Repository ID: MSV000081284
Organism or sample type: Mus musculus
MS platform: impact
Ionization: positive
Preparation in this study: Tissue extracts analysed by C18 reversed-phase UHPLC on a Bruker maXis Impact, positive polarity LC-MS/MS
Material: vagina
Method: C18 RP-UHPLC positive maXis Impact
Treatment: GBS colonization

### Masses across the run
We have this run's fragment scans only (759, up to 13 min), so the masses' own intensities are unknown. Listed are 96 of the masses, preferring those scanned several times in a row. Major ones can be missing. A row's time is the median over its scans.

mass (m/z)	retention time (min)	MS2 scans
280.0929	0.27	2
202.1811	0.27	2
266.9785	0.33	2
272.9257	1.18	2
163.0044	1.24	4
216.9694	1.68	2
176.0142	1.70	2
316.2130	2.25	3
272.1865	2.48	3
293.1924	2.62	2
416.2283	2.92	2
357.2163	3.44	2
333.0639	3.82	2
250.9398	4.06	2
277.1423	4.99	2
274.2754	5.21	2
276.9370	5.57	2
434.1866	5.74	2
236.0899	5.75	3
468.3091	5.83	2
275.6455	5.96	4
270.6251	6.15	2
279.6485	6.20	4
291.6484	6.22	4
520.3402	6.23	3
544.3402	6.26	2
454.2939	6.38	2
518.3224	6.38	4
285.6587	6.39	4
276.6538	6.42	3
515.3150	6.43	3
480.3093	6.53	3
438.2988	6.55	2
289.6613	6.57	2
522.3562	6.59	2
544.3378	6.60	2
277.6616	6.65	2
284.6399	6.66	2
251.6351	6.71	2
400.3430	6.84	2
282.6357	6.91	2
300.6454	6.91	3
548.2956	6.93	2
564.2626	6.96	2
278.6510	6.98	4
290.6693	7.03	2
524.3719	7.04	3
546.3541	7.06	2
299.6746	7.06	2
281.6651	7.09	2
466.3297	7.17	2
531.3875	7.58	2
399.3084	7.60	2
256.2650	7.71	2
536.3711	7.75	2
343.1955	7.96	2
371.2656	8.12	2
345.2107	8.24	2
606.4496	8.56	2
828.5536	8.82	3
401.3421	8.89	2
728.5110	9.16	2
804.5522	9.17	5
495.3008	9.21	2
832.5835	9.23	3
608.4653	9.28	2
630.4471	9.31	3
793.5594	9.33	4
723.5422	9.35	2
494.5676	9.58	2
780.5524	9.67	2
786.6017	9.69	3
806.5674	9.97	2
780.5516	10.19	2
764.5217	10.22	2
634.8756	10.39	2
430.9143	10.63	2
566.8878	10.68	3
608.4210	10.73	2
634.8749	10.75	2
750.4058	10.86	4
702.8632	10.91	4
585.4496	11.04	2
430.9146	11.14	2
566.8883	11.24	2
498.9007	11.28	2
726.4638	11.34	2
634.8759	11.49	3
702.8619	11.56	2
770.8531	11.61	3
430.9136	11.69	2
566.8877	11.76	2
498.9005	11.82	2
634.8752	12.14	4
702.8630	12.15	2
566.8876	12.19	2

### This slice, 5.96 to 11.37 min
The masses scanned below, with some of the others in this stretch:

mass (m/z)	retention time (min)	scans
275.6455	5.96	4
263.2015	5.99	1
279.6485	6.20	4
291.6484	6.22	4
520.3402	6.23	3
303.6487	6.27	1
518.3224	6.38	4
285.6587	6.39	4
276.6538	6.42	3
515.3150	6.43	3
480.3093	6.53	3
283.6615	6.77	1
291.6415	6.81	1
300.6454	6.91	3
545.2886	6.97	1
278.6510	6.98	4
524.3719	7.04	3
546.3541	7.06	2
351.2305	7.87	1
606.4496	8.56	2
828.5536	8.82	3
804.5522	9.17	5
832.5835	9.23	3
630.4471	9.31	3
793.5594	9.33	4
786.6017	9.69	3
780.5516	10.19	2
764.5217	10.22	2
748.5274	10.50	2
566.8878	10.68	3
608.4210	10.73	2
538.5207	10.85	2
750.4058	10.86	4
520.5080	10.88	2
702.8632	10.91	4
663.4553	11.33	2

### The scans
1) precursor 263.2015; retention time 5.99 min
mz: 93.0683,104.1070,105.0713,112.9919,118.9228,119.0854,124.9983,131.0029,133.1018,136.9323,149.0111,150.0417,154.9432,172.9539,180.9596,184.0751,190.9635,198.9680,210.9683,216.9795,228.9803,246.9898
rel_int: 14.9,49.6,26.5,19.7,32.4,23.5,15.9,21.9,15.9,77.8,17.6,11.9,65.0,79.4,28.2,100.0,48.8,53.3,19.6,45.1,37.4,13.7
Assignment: Not annotated.

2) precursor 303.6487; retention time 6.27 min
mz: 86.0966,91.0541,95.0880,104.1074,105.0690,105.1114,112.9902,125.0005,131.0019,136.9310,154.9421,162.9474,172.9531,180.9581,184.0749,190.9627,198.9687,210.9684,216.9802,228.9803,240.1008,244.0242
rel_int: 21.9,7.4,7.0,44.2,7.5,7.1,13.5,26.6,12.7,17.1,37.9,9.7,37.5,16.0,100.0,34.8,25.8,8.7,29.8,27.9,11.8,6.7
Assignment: No confident match or formula.

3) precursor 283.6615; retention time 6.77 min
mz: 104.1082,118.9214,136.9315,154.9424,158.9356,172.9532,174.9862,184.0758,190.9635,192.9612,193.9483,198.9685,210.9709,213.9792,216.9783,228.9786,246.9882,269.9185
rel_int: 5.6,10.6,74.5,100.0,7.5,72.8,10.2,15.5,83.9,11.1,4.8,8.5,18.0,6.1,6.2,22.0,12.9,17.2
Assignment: Likely inorganic or metal-containing ion.

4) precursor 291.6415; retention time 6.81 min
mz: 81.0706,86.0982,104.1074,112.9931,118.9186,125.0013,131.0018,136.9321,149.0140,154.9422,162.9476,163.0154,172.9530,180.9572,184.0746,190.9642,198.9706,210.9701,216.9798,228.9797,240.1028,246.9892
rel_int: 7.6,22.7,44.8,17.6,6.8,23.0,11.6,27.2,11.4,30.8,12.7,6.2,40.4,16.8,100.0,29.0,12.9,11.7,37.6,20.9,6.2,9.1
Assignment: Not annotated.

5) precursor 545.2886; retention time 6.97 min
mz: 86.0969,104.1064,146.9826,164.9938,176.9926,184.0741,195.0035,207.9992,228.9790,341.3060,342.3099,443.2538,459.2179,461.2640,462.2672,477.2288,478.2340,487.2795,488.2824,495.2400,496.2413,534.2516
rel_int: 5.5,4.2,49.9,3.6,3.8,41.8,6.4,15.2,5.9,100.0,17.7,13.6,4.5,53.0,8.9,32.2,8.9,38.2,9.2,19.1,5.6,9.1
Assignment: Mass differences fit C5H8 to 477.2288.

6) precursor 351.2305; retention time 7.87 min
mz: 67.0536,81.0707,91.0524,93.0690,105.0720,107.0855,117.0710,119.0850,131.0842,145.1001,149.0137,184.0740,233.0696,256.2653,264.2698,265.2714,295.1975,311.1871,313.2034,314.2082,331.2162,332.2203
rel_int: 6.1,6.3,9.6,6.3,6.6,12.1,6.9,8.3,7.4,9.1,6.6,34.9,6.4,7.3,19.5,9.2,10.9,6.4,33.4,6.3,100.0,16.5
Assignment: Not annotated.

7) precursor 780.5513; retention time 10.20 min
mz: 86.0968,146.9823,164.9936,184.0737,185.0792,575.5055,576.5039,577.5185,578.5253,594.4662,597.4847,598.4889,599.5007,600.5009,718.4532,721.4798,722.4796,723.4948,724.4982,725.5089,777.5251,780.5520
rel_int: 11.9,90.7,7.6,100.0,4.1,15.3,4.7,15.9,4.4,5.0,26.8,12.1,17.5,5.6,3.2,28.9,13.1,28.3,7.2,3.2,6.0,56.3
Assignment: Composition C42H80NNaO8P+; not identified further. Likely class: Glycerophospholipids.
Fragment ions: 780.5520 = C42H80NNaO8P+ (precursor) | 723.4948 = C39H73NaO8P+ | 721.4798 = C39H71NaO8P+ | 599.5007 = C37H68NaO4+ | 597.4847 = C37H66NaO4+ | 164.9936 = C2H7NaO5P+ | 146.9823 = C2H5NaO4P+ | 86.0968 = C5H12N+

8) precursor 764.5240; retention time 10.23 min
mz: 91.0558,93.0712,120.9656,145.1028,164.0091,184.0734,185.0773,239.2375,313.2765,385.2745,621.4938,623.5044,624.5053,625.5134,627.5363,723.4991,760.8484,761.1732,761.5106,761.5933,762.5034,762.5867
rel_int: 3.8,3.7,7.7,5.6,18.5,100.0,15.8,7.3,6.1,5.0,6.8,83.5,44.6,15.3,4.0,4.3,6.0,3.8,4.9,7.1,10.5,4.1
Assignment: Composition C43H75NO8P+; not identified further. Likely class: Glycerophospholipids.
Fragment ions: 723.4991 = C41H72O8P+ | 627.5363 = C41H71O4+ | 239.2375 = C16H31O+ | 184.0734 = C5H15NO4P+

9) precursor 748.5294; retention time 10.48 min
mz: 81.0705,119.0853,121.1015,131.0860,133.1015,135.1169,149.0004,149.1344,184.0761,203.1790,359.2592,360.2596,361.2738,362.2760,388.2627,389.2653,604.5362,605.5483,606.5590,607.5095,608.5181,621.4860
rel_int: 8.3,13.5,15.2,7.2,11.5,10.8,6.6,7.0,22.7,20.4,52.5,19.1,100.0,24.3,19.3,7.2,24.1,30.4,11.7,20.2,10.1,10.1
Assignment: Composition C43H75NO7P+; not identified further. Likely class: Glycerophospholipids.
Fragment ions: 621.4860 = C34H70O7P+ | 608.5181 = C37H71NO3P+ | 607.5095 = C41H67O3+ | 388.2627 = C20H39NO4P+ | 361.2738 = C23H37O3+ | 359.2592 = C23H35O3+ | 184.0761 = C12H10NO+ | 149.0004 = C4H6O4P+ | 135.1169 = C10H15+ | 133.1015 = C10H13+ | 131.0860 = C10H11+ | 121.1015 = C9H13+ | 119.0853 = C9H11+ | 81.0705 = C6H9+

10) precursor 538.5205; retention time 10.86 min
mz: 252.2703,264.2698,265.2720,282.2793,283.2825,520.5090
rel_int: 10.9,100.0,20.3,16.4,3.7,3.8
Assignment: Level 3: Cer 18:1;O2/16:0 | C34H67NO3 | [M+H]+.
Fragment ions: 282.2793 = C18H36NO+ | 264.2698 = C18H34N+ | 252.2703 = C17H34N+

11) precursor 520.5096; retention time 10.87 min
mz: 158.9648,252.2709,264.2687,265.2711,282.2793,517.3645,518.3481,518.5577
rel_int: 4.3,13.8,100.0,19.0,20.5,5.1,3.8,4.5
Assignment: Fragments are those of a ceramide. Mass fits Cer 18:1;O2/16:0, C34H67NO3, as [M+H-H2O]+.
Fragment ions: 282.2793 = C18H36NO+ | 264.2687 = C18H34N+

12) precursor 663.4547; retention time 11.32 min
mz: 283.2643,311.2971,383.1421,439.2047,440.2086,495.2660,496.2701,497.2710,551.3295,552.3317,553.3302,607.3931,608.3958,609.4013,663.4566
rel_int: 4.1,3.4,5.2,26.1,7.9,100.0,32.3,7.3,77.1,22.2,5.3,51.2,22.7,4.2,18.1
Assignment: [M+H]+ of Tris(2,4-di-tert-butylphenyl)phosphate (C42H63O4P); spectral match. CC(C)(C)c1ccc(OP(=O)(Oc2ccc(C(C)(C)C)cc2C(C)(C)C)Oc2ccc(C(C)(C)C)cc2C(C)(C)C)c(C(C)(C)C)c1. (Organic acids and derivatives > Organic phosphoric acids and derivatives).
Fragment ions: 663.4566 = C42H64O4P+ (precursor) | 607.3931 = C38H56O4P+ | 551.3295 = C34H48O4P+ | 495.2660 = C30H40O4P+ | 439.2047 = C26H32O4P+ | 383.1421 = C22H24O4P+

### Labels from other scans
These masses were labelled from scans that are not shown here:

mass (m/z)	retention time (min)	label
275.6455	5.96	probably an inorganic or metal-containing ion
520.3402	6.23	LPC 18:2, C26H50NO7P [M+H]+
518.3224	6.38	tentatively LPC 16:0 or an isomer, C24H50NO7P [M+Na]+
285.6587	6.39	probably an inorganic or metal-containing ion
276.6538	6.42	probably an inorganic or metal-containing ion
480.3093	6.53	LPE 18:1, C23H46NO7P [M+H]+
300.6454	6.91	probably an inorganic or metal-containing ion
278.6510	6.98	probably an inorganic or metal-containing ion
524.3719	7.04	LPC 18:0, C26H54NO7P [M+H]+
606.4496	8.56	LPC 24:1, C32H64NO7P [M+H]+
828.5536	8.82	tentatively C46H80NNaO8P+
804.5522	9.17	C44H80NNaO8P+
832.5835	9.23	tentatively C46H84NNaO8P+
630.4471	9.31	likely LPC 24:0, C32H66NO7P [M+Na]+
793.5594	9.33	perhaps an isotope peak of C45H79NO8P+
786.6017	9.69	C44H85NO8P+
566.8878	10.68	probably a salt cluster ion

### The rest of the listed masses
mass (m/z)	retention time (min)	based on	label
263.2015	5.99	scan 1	unassigned
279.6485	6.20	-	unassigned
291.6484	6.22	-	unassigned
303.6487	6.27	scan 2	unassigned
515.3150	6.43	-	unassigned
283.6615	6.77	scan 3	probably an inorganic or metal-containing ion
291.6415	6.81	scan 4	unassigned
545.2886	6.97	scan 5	unassigned
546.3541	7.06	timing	probably [M+Na]+ of the molecule that gives 524.3719 (LPC 18:0)
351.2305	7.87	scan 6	unassigned
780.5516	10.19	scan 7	C42H80NNaO8P+
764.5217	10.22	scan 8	C43H75NO8P+
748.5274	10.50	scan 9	C43H75NO7P+
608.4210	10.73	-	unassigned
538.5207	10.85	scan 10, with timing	probably [M+H]+ of the molecule that gives 520.5080 (Cer 18:1;O2/16:0)
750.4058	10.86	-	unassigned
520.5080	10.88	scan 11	Cer 18:1;O2/16:0, C34H67NO3 [M+H-H2O]+
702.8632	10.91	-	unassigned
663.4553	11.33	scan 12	putatively Tris(2,4-di-tert-butylphenyl)phosphate, C42H63O4P [M+H]+, usually a lab contaminant

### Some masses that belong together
- At 7.04 min, 2 masses probably come from one molecule, LPC 18:0 (C26H54NO7P): 524.3719 [M+H]+ and 546.3541 [M+Na]+.
- At 10.88 min, 2 masses probably come from one molecule, Cer 18:1;O2/16:0 (C34H67NO3): 520.5080 [M+H-H2O]+ and 538.5207 [M+H]+.